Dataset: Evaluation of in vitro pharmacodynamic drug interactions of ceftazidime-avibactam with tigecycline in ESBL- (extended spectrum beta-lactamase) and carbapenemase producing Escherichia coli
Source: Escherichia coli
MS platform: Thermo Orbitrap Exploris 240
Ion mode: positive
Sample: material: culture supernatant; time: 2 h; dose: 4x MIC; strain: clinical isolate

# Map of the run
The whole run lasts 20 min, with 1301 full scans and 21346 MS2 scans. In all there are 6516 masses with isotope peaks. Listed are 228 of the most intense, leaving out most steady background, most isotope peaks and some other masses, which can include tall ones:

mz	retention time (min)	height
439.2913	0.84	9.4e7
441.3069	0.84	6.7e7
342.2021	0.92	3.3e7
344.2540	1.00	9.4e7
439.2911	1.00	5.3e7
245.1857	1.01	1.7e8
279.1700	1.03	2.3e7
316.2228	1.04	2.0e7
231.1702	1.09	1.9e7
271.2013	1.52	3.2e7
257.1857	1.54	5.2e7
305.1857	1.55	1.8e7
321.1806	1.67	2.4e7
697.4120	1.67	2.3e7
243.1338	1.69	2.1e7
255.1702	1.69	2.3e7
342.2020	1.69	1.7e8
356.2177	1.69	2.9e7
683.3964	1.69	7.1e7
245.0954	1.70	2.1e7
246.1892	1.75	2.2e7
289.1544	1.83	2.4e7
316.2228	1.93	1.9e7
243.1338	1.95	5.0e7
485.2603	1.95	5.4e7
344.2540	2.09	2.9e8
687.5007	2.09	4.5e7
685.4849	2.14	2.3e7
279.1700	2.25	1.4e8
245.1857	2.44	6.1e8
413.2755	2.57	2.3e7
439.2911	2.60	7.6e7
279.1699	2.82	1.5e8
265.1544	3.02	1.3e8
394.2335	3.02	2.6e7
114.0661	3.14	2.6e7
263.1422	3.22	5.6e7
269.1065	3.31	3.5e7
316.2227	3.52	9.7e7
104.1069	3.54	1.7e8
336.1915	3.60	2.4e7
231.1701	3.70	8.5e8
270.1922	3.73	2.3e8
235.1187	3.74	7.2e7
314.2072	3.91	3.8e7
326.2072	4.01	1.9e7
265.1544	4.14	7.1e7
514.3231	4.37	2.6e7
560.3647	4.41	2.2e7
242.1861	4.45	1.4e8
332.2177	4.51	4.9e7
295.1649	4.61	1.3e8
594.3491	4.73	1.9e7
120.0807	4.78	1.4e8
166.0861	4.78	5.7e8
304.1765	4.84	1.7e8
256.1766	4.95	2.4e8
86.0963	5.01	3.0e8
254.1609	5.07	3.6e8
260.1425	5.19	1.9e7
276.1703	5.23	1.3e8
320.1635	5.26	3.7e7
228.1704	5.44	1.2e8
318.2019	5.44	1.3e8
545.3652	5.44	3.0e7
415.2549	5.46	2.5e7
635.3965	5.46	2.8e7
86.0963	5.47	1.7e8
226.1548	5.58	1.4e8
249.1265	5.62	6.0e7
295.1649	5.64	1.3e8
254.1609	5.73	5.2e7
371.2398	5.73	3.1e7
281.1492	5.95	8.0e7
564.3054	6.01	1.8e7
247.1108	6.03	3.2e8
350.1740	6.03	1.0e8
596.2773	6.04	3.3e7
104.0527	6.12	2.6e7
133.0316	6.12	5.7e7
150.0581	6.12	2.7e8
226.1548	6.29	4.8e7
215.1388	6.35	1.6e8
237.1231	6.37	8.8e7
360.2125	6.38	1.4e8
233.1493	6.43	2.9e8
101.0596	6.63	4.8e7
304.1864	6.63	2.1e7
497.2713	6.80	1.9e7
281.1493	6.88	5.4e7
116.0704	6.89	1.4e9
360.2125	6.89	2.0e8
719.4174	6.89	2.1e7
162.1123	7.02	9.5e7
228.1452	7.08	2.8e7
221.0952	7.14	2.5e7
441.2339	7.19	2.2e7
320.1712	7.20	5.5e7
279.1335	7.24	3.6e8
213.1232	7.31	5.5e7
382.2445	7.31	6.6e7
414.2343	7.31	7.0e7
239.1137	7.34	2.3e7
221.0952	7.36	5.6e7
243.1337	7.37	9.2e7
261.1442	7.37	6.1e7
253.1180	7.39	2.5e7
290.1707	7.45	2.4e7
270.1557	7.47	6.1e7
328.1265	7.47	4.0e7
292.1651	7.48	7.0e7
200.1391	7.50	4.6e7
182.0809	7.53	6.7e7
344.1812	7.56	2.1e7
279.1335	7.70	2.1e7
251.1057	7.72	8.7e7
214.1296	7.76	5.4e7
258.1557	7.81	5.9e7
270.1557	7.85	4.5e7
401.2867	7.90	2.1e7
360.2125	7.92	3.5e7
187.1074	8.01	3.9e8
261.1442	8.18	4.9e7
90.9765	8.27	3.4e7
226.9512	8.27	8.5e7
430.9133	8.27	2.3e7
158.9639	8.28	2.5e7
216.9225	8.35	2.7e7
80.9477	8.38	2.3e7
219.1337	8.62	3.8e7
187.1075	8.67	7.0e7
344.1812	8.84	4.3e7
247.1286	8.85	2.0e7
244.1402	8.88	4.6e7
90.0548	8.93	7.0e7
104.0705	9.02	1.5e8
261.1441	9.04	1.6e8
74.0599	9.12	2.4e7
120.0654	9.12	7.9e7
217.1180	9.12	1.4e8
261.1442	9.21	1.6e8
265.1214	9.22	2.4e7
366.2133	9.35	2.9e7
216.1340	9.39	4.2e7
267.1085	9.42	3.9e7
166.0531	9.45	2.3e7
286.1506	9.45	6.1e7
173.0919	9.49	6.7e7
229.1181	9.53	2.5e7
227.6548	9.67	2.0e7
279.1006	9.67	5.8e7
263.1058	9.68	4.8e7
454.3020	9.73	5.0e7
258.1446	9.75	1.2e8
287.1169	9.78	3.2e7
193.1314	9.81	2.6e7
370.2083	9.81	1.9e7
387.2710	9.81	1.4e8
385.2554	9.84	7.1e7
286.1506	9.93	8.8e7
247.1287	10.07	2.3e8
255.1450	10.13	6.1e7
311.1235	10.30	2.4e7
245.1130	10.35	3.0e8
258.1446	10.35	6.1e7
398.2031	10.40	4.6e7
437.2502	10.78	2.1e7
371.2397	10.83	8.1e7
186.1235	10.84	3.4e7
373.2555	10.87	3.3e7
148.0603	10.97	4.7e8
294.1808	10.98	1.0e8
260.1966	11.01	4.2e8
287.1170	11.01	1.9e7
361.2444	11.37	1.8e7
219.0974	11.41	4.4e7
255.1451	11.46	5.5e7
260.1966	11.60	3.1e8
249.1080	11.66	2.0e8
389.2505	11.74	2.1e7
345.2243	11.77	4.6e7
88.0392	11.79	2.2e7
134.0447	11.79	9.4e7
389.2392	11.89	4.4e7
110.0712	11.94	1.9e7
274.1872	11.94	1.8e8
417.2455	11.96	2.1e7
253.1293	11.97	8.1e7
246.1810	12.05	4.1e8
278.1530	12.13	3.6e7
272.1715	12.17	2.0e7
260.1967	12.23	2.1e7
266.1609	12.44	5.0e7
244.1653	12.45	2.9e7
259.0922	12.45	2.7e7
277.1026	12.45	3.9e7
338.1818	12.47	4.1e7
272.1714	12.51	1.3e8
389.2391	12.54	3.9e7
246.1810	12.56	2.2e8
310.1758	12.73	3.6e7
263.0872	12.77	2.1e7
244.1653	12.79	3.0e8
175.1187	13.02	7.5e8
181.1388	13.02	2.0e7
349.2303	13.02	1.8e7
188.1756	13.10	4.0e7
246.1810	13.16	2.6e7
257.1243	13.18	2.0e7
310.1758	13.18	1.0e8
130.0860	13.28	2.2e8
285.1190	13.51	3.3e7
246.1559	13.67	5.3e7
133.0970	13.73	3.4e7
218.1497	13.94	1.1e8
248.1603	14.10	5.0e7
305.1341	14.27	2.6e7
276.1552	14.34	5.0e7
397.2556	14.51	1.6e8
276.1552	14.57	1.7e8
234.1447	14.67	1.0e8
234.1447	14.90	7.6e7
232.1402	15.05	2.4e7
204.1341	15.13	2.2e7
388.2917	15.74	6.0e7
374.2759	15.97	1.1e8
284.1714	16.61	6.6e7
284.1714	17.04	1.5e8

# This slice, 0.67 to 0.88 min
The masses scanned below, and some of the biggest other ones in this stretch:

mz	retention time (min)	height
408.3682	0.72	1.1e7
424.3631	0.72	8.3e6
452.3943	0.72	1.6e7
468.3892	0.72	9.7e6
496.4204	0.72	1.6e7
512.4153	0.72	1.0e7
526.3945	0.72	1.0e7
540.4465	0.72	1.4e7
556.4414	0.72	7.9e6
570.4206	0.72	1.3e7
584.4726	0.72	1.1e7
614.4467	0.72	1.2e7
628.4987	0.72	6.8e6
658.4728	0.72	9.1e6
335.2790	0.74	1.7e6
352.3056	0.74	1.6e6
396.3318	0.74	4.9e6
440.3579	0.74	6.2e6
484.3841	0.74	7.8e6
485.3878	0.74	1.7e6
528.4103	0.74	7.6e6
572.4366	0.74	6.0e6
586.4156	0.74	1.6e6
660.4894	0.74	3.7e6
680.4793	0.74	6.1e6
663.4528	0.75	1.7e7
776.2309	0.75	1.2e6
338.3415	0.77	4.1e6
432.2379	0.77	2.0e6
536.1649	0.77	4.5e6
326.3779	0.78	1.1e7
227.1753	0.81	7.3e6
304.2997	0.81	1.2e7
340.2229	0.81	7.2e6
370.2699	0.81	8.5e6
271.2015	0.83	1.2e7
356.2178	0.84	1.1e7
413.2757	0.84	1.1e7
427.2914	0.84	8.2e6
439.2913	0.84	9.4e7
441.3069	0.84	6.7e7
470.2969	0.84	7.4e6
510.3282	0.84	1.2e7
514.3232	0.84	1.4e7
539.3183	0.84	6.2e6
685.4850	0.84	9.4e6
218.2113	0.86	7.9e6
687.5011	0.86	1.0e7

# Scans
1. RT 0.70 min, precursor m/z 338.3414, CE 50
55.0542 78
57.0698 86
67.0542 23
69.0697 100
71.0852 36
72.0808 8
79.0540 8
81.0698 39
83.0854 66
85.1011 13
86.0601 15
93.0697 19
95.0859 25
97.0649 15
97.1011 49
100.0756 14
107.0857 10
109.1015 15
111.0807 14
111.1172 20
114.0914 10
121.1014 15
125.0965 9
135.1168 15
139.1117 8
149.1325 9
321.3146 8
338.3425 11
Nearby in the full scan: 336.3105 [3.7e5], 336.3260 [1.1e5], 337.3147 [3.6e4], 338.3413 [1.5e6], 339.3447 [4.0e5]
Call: [M+H]+ of FA 22:1 amide, C22H43NO; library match, given at the level the spectrum supports. Class: fatty acid amide.
Annotated peaks: 55.0542 C4H7+ | 57.0698 C4H9+ | 67.0542 C5H7+ | 69.0697 C5H9+ | 71.0852 C5H11+ | 81.0698 C6H9+ | 83.0854 C6H11+ | 85.1011 C6H13+ | 86.0601 C4H8NO+ | 93.0697 C7H9+ | 95.0859 C7H11+ | 97.0649 C6H9O+ | 97.1011 C7H13+ | 100.0756 C5H10NO+ | 107.0857 C8H11+ | 109.1015 C8H13+ | 111.0807 C7H11O+ | 111.1172 C8H15+ | 114.0914 C6H12NO+ | 121.1014 C9H13+ | 125.0965 C8H13O+ | 135.1168 C10H15+ | 139.1117 C9H15O+ | 149.1325 C11H17+ | 338.3425 C22H44NO+ (precursor)

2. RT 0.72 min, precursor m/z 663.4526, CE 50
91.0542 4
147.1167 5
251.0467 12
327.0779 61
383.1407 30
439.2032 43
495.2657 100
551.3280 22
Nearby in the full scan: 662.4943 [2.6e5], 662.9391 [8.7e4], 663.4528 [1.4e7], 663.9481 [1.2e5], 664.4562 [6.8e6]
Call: Ranked ion formulas (unconfirmed): C42H64O4P+ 0.83. Top candidate: [M+H]+ of C42H63O4P. Under C42H64O4P+: assigned ions: 551.3280 C34H48O4P+, 495.2657 C30H40O4P+, 439.2032 C26H32O4P+, 383.1407 C22H24O4P+, 327.0779 C18H16O4P+, 251.0467 C12H12O4P+, 147.1167 C11H15+, 91.0542 C7H7+.

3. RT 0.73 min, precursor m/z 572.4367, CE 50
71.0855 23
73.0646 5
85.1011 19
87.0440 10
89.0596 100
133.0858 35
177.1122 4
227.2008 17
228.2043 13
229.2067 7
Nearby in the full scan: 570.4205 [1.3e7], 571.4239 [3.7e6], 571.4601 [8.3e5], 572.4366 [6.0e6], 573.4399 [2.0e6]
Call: Tentatively CCCCCCCCCCOCCOCCOCCOCCOCCOCCOCCOCCOCCO or a related isomer (C28H58O10, [M+NH4]+). Class: Organooxygen compounds.
Annotated peaks: 71.0855 C5H11+ | 73.0646 C4H9O+ | 85.1011 C6H13+ | 87.0440 C4H7O2+ | 89.0596 C4H9O2+ | 133.0858 C6H13O3+ | 177.1122 C8H17O4+ | 227.2008 C14H27O2+

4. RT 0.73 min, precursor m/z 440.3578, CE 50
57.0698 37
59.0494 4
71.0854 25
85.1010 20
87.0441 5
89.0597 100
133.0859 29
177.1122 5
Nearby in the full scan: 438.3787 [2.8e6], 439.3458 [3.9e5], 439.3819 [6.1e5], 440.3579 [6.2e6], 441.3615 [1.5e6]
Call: Tentatively CCCCCCCCCCOCCOCCOCCOCCOCCOCCO or a related isomer (C22H46O7, [M+NH4]+). Class: Organooxygen compounds.
Annotated peaks: 57.0698 C4H9+ | 59.0494 C3H7O+ | 71.0854 C5H11+ | 85.1010 C6H13+ | 87.0441 C4H7O2+ | 89.0597 C4H9O2+ | 133.0859 C6H13O3+ | 177.1122 C8H17O4+

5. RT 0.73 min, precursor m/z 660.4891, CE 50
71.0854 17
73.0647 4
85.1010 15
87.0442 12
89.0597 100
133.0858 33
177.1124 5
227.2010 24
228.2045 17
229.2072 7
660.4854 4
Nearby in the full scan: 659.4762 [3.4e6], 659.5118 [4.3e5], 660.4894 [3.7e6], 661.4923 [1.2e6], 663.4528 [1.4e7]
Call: Tentatively CCCCCCCCCCOCCOCCOCCOCCOCCOCCOCCOCCOCCOCCOCCO or a related isomer (C32H66O12, [M+NH4]+). Class: Organooxygen compounds.
Annotated peaks: 71.0854 C5H11+ | 73.0647 C4H9O+ | 85.1010 C6H13+ | 87.0442 C4H7O2+ | 89.0597 C4H9O2+ | 133.0858 C6H13O3+ | 177.1124 C8H17O4+ | 227.2010 C14H27O2+ | 660.4854 C32H70NO12+ (precursor)

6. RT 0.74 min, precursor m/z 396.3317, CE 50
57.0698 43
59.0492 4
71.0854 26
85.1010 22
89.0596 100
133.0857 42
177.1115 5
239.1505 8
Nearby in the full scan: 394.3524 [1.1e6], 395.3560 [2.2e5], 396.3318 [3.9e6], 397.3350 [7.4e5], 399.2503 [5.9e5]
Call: Tentatively 2-[2-[2-[2-(2-decoxyethoxy)ethoxy]ethoxy]ethoxy]ethanol, CCCCCCCCCCOCCOCCOCCOCCOCCO or a related isomer (C20H42O6, [M+NH4]+). Class: Organooxygen compounds.
Annotated peaks: 57.0698 C4H9+ | 59.0492 C3H7O+ | 71.0854 C5H11+ | 85.1010 C6H13+ | 89.0596 C4H9O2+ | 133.0857 C6H13O3+ | 177.1115 C8H17O4+

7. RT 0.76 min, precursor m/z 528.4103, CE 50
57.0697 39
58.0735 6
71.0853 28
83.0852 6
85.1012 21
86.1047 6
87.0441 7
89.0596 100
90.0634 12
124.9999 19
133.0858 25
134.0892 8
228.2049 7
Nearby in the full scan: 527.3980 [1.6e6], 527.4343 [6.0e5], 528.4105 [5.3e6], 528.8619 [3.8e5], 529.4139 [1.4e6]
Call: Tentatively CCCCCCCCCCOCCOCCOCCOCCOCCOCCOCCOCCO or a related isomer (C26H54O9, [M+NH4]+). Class: Organooxygen compounds.
Annotated peaks: 57.0697 C4H9+ | 71.0853 C5H11+ | 83.0852 C6H11+ | 85.1012 C6H13+ | 87.0441 C4H7O2+ | 89.0596 C4H9O2+ | 133.0858 C6H13O3+

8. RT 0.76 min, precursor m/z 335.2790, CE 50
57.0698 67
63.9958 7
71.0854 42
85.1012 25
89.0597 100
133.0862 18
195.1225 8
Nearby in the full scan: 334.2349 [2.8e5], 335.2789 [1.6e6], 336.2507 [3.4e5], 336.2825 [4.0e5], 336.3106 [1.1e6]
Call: Tentatively 2-[2-[2-(2-decoxyethoxy)ethoxy]ethoxy]ethanol, CCCCCCCCCCOCCOCCOCCOCCO or a related isomer (C18H38O5, [M+H]+). Class: Organooxygen compounds.
Annotated peaks: 57.0698 C4H9+ | 71.0854 C5H11+ | 85.1012 C6H13+ | 195.1225 C8H19O5+

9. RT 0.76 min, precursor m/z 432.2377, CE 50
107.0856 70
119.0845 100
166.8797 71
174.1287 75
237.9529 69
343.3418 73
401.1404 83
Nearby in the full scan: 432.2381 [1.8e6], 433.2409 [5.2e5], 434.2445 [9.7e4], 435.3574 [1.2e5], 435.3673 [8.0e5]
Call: Tentative composition C24H34NO6+. This scan alone may not settle the call. Some main peaks are unassigned, so the spectrum may be mixed.

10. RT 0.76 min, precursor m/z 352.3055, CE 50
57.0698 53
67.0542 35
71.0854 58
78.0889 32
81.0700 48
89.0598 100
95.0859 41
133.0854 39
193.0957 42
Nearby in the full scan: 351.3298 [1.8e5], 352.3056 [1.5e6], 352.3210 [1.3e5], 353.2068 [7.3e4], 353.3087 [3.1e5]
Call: Elutes with scan 8, and the two masses fit one molecule, C18H38O5, as [M+H]+ there and [M+NH4]+ here. That would make the ion C18H42NO5+.
Structure candidates for C18H38O5 [M+NH4]+, most likely first: 17% 2-[2-[2-(2-decoxyethoxy)ethoxy]ethoxy]ethanol, CCCCCCCCCCOCCOCCOCCOCCO | 83% something else
Annotated peaks: 57.0698 C4H9+ | 67.0542 C5H7+ | 71.0854 C5H11+ | 81.0700 C6H9+ | 95.0859 C7H11+

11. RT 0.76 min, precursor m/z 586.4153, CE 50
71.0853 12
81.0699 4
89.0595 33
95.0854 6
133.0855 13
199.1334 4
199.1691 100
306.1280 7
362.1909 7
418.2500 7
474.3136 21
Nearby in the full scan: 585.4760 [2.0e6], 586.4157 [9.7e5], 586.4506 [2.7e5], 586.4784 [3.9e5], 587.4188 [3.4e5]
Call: [M+NH4]+ of C28H56O11; best candidate, uncertain: CCCCCCCCCC(=O)OCCOCCOCCOCCOCCOCCOCCOCCOCCO. Class: Fatty Acyls.
Structure candidates for C28H56O11 [M+NH4]+, most likely first: 67% CCCCCCCCCC(=O)OCCOCCOCCOCCOCCOCCOCCOCCOCCO | 33% something else
Annotated peaks: 71.0853 C5H11+ | 81.0699 C6H9+ | 89.0595 C4H9O2+ | 95.0854 C7H11+ | 133.0855 C6H13O3+ | 199.1334 C11H19O3+ | 199.1691 C12H23O2+

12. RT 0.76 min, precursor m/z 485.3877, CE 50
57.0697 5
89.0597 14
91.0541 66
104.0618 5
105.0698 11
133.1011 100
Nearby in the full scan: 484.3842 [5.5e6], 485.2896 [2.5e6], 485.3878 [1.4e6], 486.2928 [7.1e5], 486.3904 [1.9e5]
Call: Low-mass fragments fit 133.1011 C10H13+, 105.0698 C8H9+, 91.0541 C7H7+, 89.0597 C4H9O2+, 57.0697 C4H9+. The spectrum may be mixed.

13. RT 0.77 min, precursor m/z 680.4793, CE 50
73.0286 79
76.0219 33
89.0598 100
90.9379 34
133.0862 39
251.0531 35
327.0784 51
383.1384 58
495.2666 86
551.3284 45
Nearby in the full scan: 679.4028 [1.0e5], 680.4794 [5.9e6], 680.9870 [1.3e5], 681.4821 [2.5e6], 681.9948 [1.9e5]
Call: The ion is C42H67NO4P+. Another ion of the same compound would help confirm this.

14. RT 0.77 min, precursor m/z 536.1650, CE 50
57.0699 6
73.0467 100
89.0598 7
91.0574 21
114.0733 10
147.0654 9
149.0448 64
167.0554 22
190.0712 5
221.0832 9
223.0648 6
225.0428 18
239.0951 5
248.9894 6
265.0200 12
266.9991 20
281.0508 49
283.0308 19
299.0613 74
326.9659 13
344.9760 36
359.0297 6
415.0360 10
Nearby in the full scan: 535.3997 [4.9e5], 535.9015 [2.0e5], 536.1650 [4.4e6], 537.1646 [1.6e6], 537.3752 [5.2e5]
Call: Low-mass fragments fit 149.0448 C5H9O5+, 147.0654 C6H11O4+, 89.0598 C4H9O2+, 57.0699 C4H9+.

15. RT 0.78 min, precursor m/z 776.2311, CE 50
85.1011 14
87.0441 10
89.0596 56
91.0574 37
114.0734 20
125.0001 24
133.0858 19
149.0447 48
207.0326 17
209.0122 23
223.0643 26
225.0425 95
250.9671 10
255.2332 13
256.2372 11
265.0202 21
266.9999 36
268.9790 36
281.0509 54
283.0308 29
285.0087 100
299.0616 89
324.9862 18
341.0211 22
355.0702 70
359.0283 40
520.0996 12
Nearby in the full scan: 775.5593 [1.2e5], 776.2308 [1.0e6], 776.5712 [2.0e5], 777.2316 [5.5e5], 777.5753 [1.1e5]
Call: Low-mass fragments fit 149.0447 C5H9O5+, 133.0858 C6H13O3+, 89.0596 C4H9O2+, 87.0441 C4H7O2+, 85.1011 C6H13+.

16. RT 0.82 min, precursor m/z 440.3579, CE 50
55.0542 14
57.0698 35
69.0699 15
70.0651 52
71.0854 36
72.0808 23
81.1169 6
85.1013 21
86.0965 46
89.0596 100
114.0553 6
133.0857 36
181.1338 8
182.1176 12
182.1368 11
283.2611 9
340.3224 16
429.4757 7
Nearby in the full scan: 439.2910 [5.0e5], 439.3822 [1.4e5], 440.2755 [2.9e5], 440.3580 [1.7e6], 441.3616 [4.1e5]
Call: Tentative composition C22H50NO7+.
Annotated peaks: 55.0542 C4H7+ | 57.0698 C4H9+ | 69.0699 C5H9+ | 71.0854 C5H11+ | 85.1013 C6H13+ | 89.0596 C4H9O2+ | 133.0857 C6H13O3+ | 182.1176 C10H16NO2+

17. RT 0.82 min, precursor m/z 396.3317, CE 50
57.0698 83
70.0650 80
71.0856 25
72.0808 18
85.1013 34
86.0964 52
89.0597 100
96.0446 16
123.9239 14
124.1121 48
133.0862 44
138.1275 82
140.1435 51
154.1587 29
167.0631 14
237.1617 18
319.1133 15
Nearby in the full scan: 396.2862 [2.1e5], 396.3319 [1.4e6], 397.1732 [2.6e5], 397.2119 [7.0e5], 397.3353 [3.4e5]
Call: Tentative composition C20H46NO6+. This scan alone may not settle the call.
Annotated peaks: 57.0698 C4H9+ | 71.0856 C5H11+ | 85.1013 C6H13+ | 89.0597 C4H9O2+ | 133.0862 C6H13O3+ | 154.1587 C10H20N+

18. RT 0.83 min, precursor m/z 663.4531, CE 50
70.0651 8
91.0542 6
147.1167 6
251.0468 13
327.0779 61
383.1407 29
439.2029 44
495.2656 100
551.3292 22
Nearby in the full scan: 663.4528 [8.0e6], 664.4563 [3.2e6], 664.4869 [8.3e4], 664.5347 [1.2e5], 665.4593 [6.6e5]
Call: Low-mass fragments fit 147.1167 C11H15+, 91.0542 C7H7+, 70.0651 C4H8N+.

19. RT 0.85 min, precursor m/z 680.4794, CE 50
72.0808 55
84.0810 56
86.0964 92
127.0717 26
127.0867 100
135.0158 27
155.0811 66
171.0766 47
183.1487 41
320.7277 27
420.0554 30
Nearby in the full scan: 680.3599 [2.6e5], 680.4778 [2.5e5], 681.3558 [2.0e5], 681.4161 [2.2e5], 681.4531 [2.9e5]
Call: Tentative composition C42H67NO4P+. This scan alone may not settle the call. Some main peaks are unassigned, so the spectrum may be mixed. The spectrum may be mixed.

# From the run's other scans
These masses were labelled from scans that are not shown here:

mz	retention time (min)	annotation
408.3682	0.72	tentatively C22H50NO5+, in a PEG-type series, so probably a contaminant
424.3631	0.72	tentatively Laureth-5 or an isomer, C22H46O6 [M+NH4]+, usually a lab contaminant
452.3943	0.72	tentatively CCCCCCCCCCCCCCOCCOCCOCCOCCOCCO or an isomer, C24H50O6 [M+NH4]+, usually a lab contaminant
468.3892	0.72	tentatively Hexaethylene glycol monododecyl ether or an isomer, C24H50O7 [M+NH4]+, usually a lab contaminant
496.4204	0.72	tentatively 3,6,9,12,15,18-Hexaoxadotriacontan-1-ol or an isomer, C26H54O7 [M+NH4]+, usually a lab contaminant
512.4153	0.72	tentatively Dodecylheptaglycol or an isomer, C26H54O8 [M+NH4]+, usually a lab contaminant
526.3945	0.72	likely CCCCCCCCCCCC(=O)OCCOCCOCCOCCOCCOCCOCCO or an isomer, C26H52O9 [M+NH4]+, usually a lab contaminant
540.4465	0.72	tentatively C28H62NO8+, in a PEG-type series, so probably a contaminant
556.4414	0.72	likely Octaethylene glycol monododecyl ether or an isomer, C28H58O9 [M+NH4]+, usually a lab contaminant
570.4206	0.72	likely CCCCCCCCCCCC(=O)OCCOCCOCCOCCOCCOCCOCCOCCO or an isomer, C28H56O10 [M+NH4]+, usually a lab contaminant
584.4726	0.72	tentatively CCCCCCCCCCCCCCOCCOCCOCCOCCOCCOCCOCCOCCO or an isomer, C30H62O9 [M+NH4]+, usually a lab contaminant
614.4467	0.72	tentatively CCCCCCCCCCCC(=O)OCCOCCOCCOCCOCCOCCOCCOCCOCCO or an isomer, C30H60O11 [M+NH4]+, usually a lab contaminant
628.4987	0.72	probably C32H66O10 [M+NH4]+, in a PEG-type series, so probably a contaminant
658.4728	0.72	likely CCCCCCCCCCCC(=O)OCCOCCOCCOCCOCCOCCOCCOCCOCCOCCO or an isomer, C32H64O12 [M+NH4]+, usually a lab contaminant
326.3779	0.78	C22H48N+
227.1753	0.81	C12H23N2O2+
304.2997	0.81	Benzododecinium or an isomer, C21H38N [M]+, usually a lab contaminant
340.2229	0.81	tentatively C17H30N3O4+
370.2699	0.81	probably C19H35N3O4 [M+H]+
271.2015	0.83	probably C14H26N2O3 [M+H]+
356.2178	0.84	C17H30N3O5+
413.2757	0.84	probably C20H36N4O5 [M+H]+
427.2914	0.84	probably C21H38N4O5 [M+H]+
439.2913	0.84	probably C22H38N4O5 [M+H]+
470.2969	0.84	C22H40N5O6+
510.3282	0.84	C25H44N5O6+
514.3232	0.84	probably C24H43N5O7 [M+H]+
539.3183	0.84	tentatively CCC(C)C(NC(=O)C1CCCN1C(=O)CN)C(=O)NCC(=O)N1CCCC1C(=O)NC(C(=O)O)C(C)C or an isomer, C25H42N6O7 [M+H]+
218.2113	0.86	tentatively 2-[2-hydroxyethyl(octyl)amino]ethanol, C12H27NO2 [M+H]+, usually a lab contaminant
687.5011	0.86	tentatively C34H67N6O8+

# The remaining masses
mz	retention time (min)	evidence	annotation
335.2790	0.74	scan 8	tentatively 2-[2-[2-(2-decoxyethoxy)ethoxy]ethoxy]ethanol or an isomer, C18H38O5 [M+H]+, usually a lab contaminant
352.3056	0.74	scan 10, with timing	probably [M+NH4]+ of the molecule that gives 335.2790 (C18H38O5), usually a lab contaminant
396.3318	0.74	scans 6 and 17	tentatively 2-[2-[2-[2-(2-decoxyethoxy)ethoxy]ethoxy]ethoxy]ethanol or an isomer, C20H42O6 [M+NH4]+, usually a lab contaminant
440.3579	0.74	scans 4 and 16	tentatively CCCCCCCCCCOCCOCCOCCOCCOCCOCCO or an isomer, C22H46O7 [M+NH4]+, usually a lab contaminant
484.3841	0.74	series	probably an ethoxylated polymer, one of a series 44.026 Da apart in neutral mass
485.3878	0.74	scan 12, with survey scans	probably an isotope peak of 484.3841
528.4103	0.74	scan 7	tentatively CCCCCCCCCCOCCOCCOCCOCCOCCOCCOCCOCCO or an isomer, C26H54O9 [M+NH4]+, usually a lab contaminant
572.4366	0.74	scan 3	tentatively CCCCCCCCCCOCCOCCOCCOCCOCCOCCOCCOCCOCCO or an isomer, C28H58O10 [M+NH4]+, usually a lab contaminant
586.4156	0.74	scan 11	tentatively CCCCCCCCCC(=O)OCCOCCOCCOCCOCCOCCOCCOCCOCCO, C28H56O11 [M+NH4]+, usually a lab contaminant
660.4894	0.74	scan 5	tentatively CCCCCCCCCCOCCOCCOCCOCCOCCOCCOCCOCCOCCOCCOCCO or an isomer, C32H66O12 [M+NH4]+, usually a lab contaminant
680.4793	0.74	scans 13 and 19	probably C42H67NO4P+
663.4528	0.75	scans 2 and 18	unknown
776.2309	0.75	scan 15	unknown
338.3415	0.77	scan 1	putatively FA 22:1 amide, C22H43NO [M+H]+, usually a lab contaminant
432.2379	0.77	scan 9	tentatively C24H34NO6+ (the spectrum may be mixed)
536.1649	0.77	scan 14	unknown
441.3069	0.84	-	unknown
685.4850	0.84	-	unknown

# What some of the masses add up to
- At 0.74 min, 2 masses probably come from one molecule, tentatively 2-[2-[2-(2-decoxyethoxy)ethoxy]ethoxy]ethanol or an isomer (C18H38O5), usually a lab contaminant: 335.2790 [M+H]+ and 352.3056 [M+NH4]+.